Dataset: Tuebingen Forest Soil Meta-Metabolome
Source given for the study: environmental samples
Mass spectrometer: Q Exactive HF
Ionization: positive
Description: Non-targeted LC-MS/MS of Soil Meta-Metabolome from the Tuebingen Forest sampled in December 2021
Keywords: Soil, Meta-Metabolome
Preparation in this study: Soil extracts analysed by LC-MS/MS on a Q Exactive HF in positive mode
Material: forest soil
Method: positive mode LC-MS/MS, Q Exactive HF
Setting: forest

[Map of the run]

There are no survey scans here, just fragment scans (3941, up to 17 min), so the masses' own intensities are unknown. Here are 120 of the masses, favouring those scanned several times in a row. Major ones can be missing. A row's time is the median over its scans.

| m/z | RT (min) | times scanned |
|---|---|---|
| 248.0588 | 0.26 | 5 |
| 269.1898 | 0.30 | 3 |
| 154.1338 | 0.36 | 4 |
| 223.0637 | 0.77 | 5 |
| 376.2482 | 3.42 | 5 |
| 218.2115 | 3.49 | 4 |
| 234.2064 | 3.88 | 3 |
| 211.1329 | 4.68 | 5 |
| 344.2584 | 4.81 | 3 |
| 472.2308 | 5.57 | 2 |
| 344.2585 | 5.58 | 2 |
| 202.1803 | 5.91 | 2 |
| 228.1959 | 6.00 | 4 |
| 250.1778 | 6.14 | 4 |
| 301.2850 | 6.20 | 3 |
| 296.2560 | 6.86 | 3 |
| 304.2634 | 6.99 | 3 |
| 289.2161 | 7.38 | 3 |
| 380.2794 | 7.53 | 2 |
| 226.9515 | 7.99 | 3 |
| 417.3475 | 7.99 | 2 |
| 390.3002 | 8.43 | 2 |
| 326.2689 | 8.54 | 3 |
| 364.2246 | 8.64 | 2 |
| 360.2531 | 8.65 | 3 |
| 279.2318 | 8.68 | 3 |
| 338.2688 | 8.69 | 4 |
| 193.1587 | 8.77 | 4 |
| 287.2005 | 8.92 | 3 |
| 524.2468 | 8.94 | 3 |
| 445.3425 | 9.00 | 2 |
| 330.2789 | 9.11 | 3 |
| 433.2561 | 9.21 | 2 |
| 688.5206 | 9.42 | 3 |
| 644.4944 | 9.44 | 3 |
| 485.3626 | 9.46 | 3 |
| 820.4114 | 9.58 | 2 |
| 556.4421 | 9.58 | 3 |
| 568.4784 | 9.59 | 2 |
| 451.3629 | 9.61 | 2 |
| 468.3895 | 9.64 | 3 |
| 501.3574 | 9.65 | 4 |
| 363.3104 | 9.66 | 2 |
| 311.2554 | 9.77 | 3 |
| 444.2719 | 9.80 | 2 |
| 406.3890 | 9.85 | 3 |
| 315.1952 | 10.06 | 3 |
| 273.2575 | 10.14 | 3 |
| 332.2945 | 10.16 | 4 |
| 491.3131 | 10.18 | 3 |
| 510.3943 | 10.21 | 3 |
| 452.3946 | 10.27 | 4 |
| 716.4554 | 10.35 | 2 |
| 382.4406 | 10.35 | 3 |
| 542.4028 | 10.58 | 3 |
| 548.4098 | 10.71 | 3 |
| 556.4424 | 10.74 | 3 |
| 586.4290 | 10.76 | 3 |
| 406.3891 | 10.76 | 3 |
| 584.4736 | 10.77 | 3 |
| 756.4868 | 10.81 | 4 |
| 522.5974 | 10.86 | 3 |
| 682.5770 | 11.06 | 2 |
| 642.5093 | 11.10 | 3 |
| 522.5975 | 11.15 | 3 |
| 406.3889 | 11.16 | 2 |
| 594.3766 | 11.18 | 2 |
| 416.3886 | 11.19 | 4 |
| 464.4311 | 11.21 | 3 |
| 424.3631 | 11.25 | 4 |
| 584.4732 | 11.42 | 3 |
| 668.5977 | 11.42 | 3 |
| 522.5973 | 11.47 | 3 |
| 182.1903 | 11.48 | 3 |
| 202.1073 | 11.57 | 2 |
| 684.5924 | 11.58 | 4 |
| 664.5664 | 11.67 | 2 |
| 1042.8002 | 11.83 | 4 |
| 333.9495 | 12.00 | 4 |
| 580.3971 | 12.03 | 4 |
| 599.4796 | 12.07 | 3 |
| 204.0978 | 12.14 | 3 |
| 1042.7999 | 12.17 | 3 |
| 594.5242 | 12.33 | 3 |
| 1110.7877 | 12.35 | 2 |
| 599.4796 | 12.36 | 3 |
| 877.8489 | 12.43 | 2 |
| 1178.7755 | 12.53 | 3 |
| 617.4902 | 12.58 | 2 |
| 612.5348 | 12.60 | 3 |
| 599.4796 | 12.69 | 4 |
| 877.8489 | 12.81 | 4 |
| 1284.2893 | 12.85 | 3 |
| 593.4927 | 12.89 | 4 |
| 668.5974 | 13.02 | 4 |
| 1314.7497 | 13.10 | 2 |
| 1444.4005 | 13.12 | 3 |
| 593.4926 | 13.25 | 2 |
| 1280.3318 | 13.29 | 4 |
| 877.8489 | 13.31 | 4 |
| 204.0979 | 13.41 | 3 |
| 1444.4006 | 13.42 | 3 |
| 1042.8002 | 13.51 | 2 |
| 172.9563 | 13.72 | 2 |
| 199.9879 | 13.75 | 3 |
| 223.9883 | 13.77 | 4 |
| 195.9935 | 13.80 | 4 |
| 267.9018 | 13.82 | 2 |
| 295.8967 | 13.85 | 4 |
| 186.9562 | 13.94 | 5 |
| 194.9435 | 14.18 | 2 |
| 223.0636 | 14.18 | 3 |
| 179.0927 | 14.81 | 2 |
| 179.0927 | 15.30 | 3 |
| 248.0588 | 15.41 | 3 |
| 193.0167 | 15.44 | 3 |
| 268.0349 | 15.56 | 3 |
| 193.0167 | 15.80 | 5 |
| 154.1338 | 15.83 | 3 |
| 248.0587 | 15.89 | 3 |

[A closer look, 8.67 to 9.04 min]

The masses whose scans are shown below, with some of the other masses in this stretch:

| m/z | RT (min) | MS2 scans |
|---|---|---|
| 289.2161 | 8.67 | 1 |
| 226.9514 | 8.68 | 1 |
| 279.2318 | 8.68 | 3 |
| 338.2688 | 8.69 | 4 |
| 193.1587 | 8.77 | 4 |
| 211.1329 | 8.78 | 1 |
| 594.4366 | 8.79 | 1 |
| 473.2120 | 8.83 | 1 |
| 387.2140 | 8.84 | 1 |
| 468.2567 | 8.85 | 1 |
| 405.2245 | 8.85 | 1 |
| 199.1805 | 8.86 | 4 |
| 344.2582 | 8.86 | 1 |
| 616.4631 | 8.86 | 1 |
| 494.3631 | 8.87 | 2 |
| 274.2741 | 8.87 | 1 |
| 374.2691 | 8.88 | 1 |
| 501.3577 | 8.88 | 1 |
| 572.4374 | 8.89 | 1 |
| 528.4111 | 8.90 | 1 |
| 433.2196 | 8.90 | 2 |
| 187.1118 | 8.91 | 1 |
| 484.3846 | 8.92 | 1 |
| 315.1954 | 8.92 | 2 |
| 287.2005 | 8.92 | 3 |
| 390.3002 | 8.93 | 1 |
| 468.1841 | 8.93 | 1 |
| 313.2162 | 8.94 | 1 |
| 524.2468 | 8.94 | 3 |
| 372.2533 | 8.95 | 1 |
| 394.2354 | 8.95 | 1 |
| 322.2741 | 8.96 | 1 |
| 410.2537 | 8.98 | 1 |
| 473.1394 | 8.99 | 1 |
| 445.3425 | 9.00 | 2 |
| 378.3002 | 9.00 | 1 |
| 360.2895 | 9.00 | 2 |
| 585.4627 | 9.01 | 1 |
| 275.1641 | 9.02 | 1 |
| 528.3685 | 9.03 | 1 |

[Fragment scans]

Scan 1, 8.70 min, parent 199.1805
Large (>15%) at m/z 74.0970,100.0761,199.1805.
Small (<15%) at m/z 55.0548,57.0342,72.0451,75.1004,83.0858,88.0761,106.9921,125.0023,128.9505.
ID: Likely formula C11H22N2O ([M+H]+, ion C11H23N2O+). Likely class: Organic carbonic acids and derivatives.
Peaks:
m/z 55.0548 C4H7+ (C7H16N2O lost)
m/z 57.0342 C3H5O+ (C8H18N2 lost)
m/z 72.0451 C3H6NO+ (C8H17N lost)
m/z 74.0970 C4H12N+ (C7H11NO lost)
m/z 83.0858 C6H11+ (C5H12N2O lost)
m/z 88.0761 C4H10NO+ (C7H13N lost)
m/z 100.0761 C5H10NO+ (C6H13N lost)
m/z 199.1805 C11H23N2O+ precursor
Candidates for C11H22N2O [M+H]+, with the chance of each:
3-cyclohexyl-1,1-diethylurea, CCN(CC)C(=O)NC1CCCCC1 (0.20)
something else (0.80)

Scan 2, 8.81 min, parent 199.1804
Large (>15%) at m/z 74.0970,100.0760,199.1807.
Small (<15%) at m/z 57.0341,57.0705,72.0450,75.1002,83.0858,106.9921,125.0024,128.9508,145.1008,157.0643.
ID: Likely formula C11H22N2O ([M+H]+, ion C11H23N2O+). Likely class: Organic carbonic acids and derivatives.
Peaks:
m/z 57.0341 C3H5O+ (C8H18N2 lost)
m/z 57.0705 C4H9+ (C7H14N2O lost)
m/z 72.0450 C3H6NO+ (C8H17N lost)
m/z 74.0970 C4H12N+ (C7H11NO lost)
m/z 83.0858 C6H11+ (C5H12N2O lost)
m/z 100.0760 C5H10NO+ (C6H13N lost)
m/z 199.1807 C11H23N2O+ precursor
Candidates for C11H22N2O [M+H]+, with the chance of each:
3-cyclohexyl-1,1-diethylurea, CCN(CC)C(=O)NC1CCCCC1 (0.20)
something else (0.80)

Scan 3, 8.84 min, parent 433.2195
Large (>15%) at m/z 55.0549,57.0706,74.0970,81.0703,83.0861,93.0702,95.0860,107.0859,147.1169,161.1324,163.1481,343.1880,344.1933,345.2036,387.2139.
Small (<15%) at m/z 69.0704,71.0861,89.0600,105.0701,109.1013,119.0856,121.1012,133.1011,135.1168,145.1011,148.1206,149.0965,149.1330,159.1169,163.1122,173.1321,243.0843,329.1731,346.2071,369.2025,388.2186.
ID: Ion formula probably C22H34NaO7+. Another ion of the same compound would help confirm this.
Peaks:
m/z 55.0549 C4H7+
m/z 57.0706 C4H9+
m/z 69.0704 C5H9+
m/z 71.0861 C5H11+
m/z 81.0703 C6H9+
m/z 83.0861 C6H11+
m/z 89.0600 C4H9O2+
m/z 93.0702 C7H9+
m/z 95.0860 C7H11+
m/z 105.0701 C8H9+
m/z 107.0859 C8H11+
m/z 109.1013 C8H13+
m/z 119.0856 C9H11+
m/z 121.1012 C9H13+
m/z 133.1011 C10H13+
m/z 135.1168 C10H15+
m/z 145.1011 C11H13+
m/z 147.1169 C11H15+
m/z 149.0965 C10H13O+
m/z 149.1330 C11H17+
m/z 159.1169 C12H15+
m/z 161.1324 C12H17+
m/z 163.1122 C11H15O+
m/z 163.1481 C12H19+
m/z 173.1321 C13H17+
m/z 243.0843 C9H16NaO6+ (C13H18O lost)
m/z 329.1731 C18H26NaO4+ (C4H8O3 lost)
m/z 343.1880 C19H28NaO4+ (C3H6O3 lost)
m/z 345.2036 C19H30NaO4+ (C3H4O3 lost)
m/z 387.2139 C21H32NaO5+ (CH2O2 lost)

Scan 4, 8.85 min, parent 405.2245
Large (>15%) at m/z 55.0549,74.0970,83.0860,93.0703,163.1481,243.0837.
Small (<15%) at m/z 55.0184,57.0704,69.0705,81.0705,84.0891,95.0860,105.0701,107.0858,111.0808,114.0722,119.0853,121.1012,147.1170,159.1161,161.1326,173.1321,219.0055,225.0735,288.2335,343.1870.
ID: Ion formula probably C21H34NaO6+. Another ion of the same compound would help confirm this.
Peaks:
m/z 55.0184 C3H3O+
m/z 55.0549 C4H7+
m/z 57.0704 C4H9+
m/z 69.0705 C5H9+
m/z 81.0705 C6H9+
m/z 83.0860 C6H11+
m/z 93.0703 C7H9+
m/z 95.0860 C7H11+
m/z 105.0701 C8H9+
m/z 107.0858 C8H11+
m/z 111.0808 C7H11O+
m/z 119.0853 C9H11+
m/z 121.1012 C9H13+
m/z 147.1170 C11H15+
m/z 159.1161 C12H15+
m/z 161.1326 C12H17+
m/z 163.1481 C12H19+
m/z 173.1321 C13H17+
m/z 225.0735 C9H14NaO5+ (C12H20O lost)
m/z 243.0837 C9H16NaO6+ (C12H18 lost)

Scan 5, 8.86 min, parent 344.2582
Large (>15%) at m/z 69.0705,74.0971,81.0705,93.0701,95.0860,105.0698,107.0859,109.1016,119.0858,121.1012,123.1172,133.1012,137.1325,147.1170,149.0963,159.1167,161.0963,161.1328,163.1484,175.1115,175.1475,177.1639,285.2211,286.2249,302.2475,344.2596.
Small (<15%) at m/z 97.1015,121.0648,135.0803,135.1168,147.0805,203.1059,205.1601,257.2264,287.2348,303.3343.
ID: Ion formula probably C22H34NO2+.
Peaks:
m/z 69.0705 C5H9+
m/z 74.0971 C4H12N+
m/z 81.0705 C6H9+
m/z 93.0701 C7H9+
m/z 95.0860 C7H11+
m/z 97.1015 C7H13+
m/z 105.0698 C8H9+
m/z 107.0859 C8H11+
m/z 109.1016 C8H13+
m/z 119.0858 C9H11+
m/z 121.0648 C8H9O+
m/z 121.1012 C9H13+
m/z 123.1172 C9H15+
m/z 133.1012 C10H13+
m/z 135.0803 C9H11O+
m/z 135.1168 C10H15+
m/z 137.1325 C10H17+
m/z 147.0805 C10H11O+ (C12H23NO lost)
m/z 147.1170 C11H15+ (C11H19NO2 lost)
m/z 149.0963 C10H13O+ (C12H21NO lost)
m/z 159.1167 C12H15+ (C10H19NO2 lost)
m/z 161.0963 C11H13O+ (C11H21NO lost)
m/z 161.1328 C12H17+ (C10H17NO2 lost)
m/z 163.1484 C12H19+ (C10H15NO2 lost)
m/z 175.1115 C12H15O+ (C10H19NO lost)
m/z 175.1475 C13H19+ (C9H15NO2 lost)
m/z 177.1639 C13H21+ (C9H13NO2 lost)
m/z 203.1059 C13H15O2+ (C9H19N lost)
m/z 257.2264 C19H29+ (C3H5NO2 lost)
m/z 285.2211 C20H29O+ (C2H5NO lost)
m/z 302.2475 C20H32NO+ (C2H2O lost)
m/z 344.2596 C22H34NO2+ precursor

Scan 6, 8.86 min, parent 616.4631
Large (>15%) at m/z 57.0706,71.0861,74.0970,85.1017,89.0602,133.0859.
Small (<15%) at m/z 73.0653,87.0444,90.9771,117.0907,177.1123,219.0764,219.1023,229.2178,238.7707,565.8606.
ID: Composition C30H66NO11+; not identified further. Likely class: Organooxygen compounds.
Peaks:
m/z 57.0706 C4H9+
m/z 71.0861 C5H11+
m/z 73.0653 C4H9O+
m/z 85.1017 C6H13+
m/z 87.0444 C4H7O2+
m/z 89.0602 C4H9O2+
m/z 117.0907 C6H13O2+
m/z 133.0859 C6H13O3+
m/z 177.1123 C8H17O4+
m/z 219.1023 C13H15O3+

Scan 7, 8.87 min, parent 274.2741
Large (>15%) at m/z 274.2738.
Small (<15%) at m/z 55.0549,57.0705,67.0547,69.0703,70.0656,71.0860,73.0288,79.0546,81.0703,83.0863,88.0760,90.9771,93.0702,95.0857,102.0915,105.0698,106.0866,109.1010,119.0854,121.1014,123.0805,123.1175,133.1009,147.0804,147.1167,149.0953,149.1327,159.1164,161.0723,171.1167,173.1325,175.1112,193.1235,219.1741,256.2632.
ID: Composition C16H36NO2+; not identified further.
Peaks:
m/z 55.0549 C4H7+
m/z 57.0705 C4H9+
m/z 67.0547 C5H7+
m/z 69.0703 C5H9+
m/z 71.0860 C5H11+
m/z 73.0288 C3H5O2+
m/z 79.0546 C6H7+
m/z 81.0703 C6H9+
m/z 83.0863 C6H11+
m/z 93.0702 C7H9+
m/z 95.0857 C7H11+
m/z 109.1010 C8H13+
m/z 121.1014 C9H13+
m/z 123.1175 C9H15+
m/z 149.1327 C11H17+
m/z 256.2632 C16H34NO+ (H2O lost)
m/z 274.2738 C16H36NO2+ precursor

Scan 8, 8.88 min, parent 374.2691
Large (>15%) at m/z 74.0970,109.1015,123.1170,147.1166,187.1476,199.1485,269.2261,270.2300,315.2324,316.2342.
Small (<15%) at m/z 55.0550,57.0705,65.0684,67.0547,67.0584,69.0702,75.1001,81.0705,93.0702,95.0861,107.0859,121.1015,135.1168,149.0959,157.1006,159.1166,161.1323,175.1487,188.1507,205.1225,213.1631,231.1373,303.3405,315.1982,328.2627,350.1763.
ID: Composition C23H36NO3+; not identified further. Likely class: Prenol lipids.
Peaks:
m/z 55.0550 C4H7+
m/z 57.0705 C4H9+
m/z 67.0547 C5H7+
m/z 69.0702 C5H9+
m/z 74.0970 C4H12N+
m/z 81.0705 C6H9+
m/z 93.0702 C7H9+
m/z 95.0861 C7H11+
m/z 107.0859 C8H11+
m/z 109.1015 C8H13+
m/z 121.1015 C9H13+
m/z 123.1170 C9H15+
m/z 135.1168 C10H15+
m/z 147.1166 C11H15+
m/z 149.0959 C10H13O+
m/z 157.1006 C12H13+
m/z 159.1166 C12H15+
m/z 161.1323 C12H17+
m/z 175.1487 C13H19+ (C10H17NO3 lost)
m/z 187.1476 C14H19+ (C9H17NO3 lost)
m/z 199.1485 C15H19+ (C8H17NO3 lost)
m/z 205.1225 C13H17O2+ (C10H19NO lost)
m/z 213.1631 C16H21+ (C7H15NO3 lost)
m/z 231.1373 C15H19O2+ (C8H17NO lost)
m/z 269.2261 C20H29+ (C3H7NO3 lost)
m/z 315.2324 C21H31O2+ (C2H5NO lost)

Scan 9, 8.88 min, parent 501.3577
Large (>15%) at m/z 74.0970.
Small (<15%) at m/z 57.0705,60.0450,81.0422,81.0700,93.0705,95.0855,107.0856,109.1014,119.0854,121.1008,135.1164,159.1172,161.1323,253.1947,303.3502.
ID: Likely formula C31H48O5 ([M+H]+, ion C31H49O5+). Some main peaks are unassigned, so the spectrum may be mixed.

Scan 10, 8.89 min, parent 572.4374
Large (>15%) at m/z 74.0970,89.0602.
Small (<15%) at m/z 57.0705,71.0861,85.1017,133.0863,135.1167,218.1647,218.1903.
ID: Composition C28H62NO10+; not identified further. Likely class: Organooxygen compounds.
Peaks:
m/z 57.0705 C4H9+
m/z 71.0861 C5H11+
m/z 85.1017 C6H13+
m/z 89.0602 C4H9O2+
m/z 133.0863 C6H13O3+
m/z 135.1167 C10H15+
m/z 218.1903 C15H24N+

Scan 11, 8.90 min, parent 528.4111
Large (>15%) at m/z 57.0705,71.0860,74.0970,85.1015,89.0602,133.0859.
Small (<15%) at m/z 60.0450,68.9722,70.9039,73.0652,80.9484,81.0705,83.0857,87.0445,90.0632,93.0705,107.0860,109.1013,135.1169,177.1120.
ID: Composition C26H58NO9+; not identified further. Likely class: Organooxygen compounds.
Peaks:
m/z 57.0705 C4H9+
m/z 71.0860 C5H11+
m/z 73.0652 C4H9O+
m/z 81.0705 C6H9+
m/z 83.0857 C6H11+
m/z 85.1015 C6H13+
m/z 87.0445 C4H7O2+
m/z 89.0602 C4H9O2+
m/z 93.0705 C7H9+
m/z 107.0860 C8H11+
m/z 109.1013 C8H13+
m/z 133.0859 C6H13O3+
m/z 135.1169 C10H15+
m/z 177.1120 C8H17O4+

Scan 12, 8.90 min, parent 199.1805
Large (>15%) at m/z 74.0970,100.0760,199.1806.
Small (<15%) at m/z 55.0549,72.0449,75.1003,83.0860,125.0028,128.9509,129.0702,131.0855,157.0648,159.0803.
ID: Likely formula C11H22N2O ([M+H]+, ion C11H23N2O+). Likely class: Organic carbonic acids and derivatives.
Peaks:
m/z 55.0549 C4H7+ (C7H16N2O lost)
m/z 72.0449 C3H6NO+ (C8H17N lost)
m/z 74.0970 C4H12N+ (C7H11NO lost)
m/z 83.0860 C6H11+ (C5H12N2O lost)
m/z 100.0760 C5H10NO+ (C6H13N lost)
m/z 199.1806 C11H23N2O+ precursor
Candidates for C11H22N2O [M+H]+, with the chance of each:
3-cyclohexyl-1,1-diethylurea, CCN(CC)C(=O)NC1CCCCC1 (0.45)
something else (0.55)

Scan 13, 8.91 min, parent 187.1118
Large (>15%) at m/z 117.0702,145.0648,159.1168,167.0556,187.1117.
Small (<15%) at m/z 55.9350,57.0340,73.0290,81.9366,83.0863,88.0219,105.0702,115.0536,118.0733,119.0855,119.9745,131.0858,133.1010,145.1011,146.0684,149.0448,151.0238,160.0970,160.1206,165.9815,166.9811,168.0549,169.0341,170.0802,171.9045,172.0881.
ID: Ion formula probably C13H15O+. Possibly formed in the source.
Peaks:
m/z 57.0340 C3H5O+ (C10H10 lost)
m/z 83.0863 C6H11+ (C7H4O lost)
m/z 105.0702 C8H9+ (C5H6O lost)
m/z 115.0536 C9H7+ (C4H8O lost)
m/z 117.0702 C9H9+ (C4H6O lost)
m/z 119.0855 C9H11+ (C4H4O lost)
m/z 131.0858 C10H11+ (C3H4O lost)
m/z 133.1010 C10H13+ (C3H2O lost)
m/z 145.0648 C10H9O+ (C3H6 lost)
m/z 145.1011 C11H13+ (C2H2O lost)
m/z 159.1168 C12H15+ (CO lost)
m/z 172.0881 C12H12O+•
m/z 187.1117 C13H15O+ precursor

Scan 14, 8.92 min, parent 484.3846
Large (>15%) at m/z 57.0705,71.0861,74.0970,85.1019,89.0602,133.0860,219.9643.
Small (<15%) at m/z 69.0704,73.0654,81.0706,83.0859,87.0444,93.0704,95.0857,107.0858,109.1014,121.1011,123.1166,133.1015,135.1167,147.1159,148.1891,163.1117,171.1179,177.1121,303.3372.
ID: Ion formula probably C24H54NO8+. Likely class: Organooxygen compounds.
Peaks:
m/z 57.0705 C4H9+
m/z 69.0704 C5H9+
m/z 71.0861 C5H11+
m/z 73.0654 C4H9O+
m/z 81.0706 C6H9+
m/z 83.0859 C6H11+
m/z 85.1019 C6H13+
m/z 87.0444 C4H7O2+
m/z 89.0602 C4H9O2+
m/z 93.0704 C7H9+
m/z 95.0857 C7H11+
m/z 107.0858 C8H11+
m/z 109.1014 C8H13+
m/z 121.1011 C9H13+
m/z 123.1166 C9H15+
m/z 133.0860 C6H13O3+
m/z 133.1015 C10H13+
m/z 135.1167 C10H15+
m/z 163.1117 C11H15O+
m/z 171.1179 C13H15+
m/z 177.1121 C8H17O4+

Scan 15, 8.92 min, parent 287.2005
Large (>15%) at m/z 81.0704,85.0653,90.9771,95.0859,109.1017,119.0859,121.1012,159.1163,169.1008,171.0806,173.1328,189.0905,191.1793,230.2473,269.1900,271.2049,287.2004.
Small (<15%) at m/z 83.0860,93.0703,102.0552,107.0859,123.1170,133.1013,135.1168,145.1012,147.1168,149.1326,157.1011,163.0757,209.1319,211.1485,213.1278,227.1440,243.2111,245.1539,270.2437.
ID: Composition C19H27O2+; not identified further.
Peaks:
m/z 81.0704 C6H9+
m/z 83.0860 C6H11+
m/z 85.0653 C5H9O+
m/z 93.0703 C7H9+ (C12H18O2 lost)
m/z 95.0859 C7H11+ (C12H16O2 lost)
m/z 107.0859 C8H11+ (C11H16O2 lost)
m/z 109.1017 C8H13+ (C11H14O2 lost)
m/z 119.0859 C9H11+ (C10H16O2 lost)
m/z 121.1012 C9H13+ (C10H14O2 lost)
m/z 123.1170 C9H15+ (C10H12O2 lost)
m/z 133.1013 C10H13+ (C9H14O2 lost)
m/z 135.1168 C10H15+ (C9H12O2 lost)
m/z 145.1012 C11H13+ (C8H14O2 lost)
m/z 147.1168 C11H15+ (C8H12O2 lost)
m/z 149.1326 C11H17+ (C8H10O2 lost)
m/z 157.1011 C12H13+ (C7H14O2 lost)
m/z 159.1163 C12H15+ (C7H12O2 lost)
m/z 163.0757 C10H11O2+ (C9H16 lost)
m/z 169.1008 C13H13+ (C6H14O2 lost)
m/z 171.0806 C12H11O+ (C7H16O lost)
m/z 173.1328 C13H17+ (C6H10O2 lost)
m/z 189.0905 C12H13O2+ (C7H14 lost)
m/z 191.1793 C14H23+ (C5H4O2 lost)
m/z 209.1319 C16H17+
m/z 211.1485 C16H19+ (C3H8O2 lost)
m/z 213.1278 C15H17O+ (C4H10O lost)
m/z 227.1440 C16H19O+ (C3H8O lost)
m/z 243.2111 C18H27+ (CO2 lost)
m/z 245.1539 C16H21O2+ (C3H6 lost)
m/z 269.1900 C19H25O+ (H2O lost)
m/z 287.2004 C19H27O2+ precursor

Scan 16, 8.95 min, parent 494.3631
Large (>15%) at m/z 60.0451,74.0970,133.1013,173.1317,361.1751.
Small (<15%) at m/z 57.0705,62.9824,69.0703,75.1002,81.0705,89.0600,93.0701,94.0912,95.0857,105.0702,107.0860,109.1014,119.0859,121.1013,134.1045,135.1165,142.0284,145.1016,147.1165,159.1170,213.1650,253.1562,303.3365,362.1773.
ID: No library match. No confident formula. By mass alone: 159.1170 C12H15+, 147.1165 C11H15+, 145.1016 C11H13+, 133.1013 C10H13+, 119.0859 C9H11+, 109.1014 C8H13+, 107.0860 C8H11+, 105.0702 C8H9+, 95.0857 C7H11+, 93.0701 C7H9+, 89.0600 C4H9O2+, 74.0970 C4H12N+.

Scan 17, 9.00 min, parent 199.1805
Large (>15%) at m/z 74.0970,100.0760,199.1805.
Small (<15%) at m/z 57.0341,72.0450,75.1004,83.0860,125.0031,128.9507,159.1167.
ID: Likely formula C11H22N2O ([M+H]+, ion C11H23N2O+). Likely class: Organic carbonic acids and derivatives.
Peaks:
m/z 57.0341 C3H5O+ (C8H18N2 lost)
m/z 72.0450 C3H6NO+ (C8H17N lost)
m/z 74.0970 C4H12N+ (C7H11NO lost)
m/z 83.0860 C6H11+ (C5H12N2O lost)
m/z 100.0760 C5H10NO+ (C6H13N lost)
m/z 199.1805 C11H23N2O+ precursor
Candidates for C11H22N2O [M+H]+, with the chance of each:
3-cyclohexyl-1,1-diethylurea, CCN(CC)C(=O)NC1CCCCC1 (0.45)
something else (0.55)

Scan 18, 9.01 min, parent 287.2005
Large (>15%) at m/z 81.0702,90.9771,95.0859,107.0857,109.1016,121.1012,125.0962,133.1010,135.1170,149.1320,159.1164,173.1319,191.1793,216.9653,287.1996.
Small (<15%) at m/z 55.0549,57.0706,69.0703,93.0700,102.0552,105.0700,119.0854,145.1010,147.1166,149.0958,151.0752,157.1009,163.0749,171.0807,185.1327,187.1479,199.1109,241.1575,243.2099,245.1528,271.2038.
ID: Composition C19H27O2+; not identified further.
Peaks:
m/z 55.0549 C4H7+
m/z 57.0706 C4H9+
m/z 69.0703 C5H9+
m/z 81.0702 C6H9+
m/z 93.0700 C7H9+ (C12H18O2 lost)
m/z 95.0859 C7H11+ (C12H16O2 lost)
m/z 105.0700 C8H9+ (C11H18O2 lost)
m/z 107.0857 C8H11+ (C11H16O2 lost)
m/z 109.1016 C8H13+ (C11H14O2 lost)
m/z 119.0854 C9H11+ (C10H16O2 lost)
m/z 121.1012 C9H13+ (C10H14O2 lost)
m/z 125.0962 C8H13O+ (C11H14O lost)
m/z 133.1010 C10H13+ (C9H14O2 lost)
m/z 135.1170 C10H15+ (C9H12O2 lost)
m/z 145.1010 C11H13+ (C8H14O2 lost)
m/z 147.1166 C11H15+ (C8H12O2 lost)
m/z 149.0958 C10H13O+ (C9H14O lost)
m/z 149.1320 C11H17+ (C8H10O2 lost)
m/z 151.0752 C9H11O2+ (C10H16 lost)
m/z 157.1009 C12H13+ (C7H14O2 lost)
m/z 159.1164 C12H15+ (C7H12O2 lost)
m/z 163.0749 C10H11O2+ (C9H16 lost)
m/z 171.0807 C12H11O+ (C7H16O lost)
m/z 173.1319 C13H17+ (C6H10O2 lost)
m/z 185.1327 C14H17+ (C5H10O2 lost)
m/z 187.1479 C14H19+ (C5H8O2 lost)
m/z 191.1793 C14H23+ (C5H4O2 lost)
m/z 287.1996 C19H27O2+ precursor

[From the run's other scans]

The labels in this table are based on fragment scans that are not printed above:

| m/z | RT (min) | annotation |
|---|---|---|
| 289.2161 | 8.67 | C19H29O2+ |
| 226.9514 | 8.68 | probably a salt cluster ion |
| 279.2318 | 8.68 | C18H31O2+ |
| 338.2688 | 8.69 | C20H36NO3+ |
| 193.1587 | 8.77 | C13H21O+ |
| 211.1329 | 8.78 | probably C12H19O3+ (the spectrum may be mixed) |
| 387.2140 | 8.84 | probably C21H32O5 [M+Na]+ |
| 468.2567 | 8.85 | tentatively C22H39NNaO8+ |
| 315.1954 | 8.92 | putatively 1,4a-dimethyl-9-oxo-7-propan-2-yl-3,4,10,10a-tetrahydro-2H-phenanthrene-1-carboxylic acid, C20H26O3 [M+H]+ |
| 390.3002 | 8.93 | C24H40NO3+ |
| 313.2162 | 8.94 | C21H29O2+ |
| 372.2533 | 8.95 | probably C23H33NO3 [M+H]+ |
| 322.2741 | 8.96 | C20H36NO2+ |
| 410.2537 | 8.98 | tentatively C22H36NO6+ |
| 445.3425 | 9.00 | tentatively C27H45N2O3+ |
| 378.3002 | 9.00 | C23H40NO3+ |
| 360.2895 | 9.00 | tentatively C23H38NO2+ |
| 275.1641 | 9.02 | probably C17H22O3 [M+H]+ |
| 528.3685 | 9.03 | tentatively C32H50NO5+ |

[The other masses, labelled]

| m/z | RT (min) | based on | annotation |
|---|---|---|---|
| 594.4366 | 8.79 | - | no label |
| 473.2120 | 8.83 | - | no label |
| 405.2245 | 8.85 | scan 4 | tentatively C21H34NaO6+ |
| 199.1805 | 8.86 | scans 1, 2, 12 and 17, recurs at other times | probably C11H22N2O [M+H]+ (perhaps background, or a peak's tail) |
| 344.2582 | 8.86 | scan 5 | tentatively C22H34NO2+ |
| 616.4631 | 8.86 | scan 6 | C30H66NO11+ |
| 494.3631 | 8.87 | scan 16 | no label |
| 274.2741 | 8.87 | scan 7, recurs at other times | C16H36NO2+ (perhaps background, or a peak's tail) |
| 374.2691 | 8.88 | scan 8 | C23H36NO3+ |
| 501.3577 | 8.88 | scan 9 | probably C31H48O5 [M+H]+ (the spectrum may be mixed) |
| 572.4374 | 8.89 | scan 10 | C28H62NO10+ |
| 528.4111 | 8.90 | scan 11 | C26H58NO9+ |
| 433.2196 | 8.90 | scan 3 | tentatively C22H34NaO7+ |
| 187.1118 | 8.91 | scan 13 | tentatively C13H15O+ |
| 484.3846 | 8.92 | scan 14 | tentatively C24H54NO8+ |
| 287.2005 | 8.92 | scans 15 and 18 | C19H27O2+ |
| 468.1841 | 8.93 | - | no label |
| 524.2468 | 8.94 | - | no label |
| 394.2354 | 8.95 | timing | probably [M+Na]+ of the molecule that gives 372.2533 (C23H33NO3) |
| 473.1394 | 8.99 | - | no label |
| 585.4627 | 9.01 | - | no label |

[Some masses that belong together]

- At 8.95 min, 2 masses probably come from one molecule, C23H33NO3: 372.2533 [M+H]+ and 394.2354 [M+Na]+.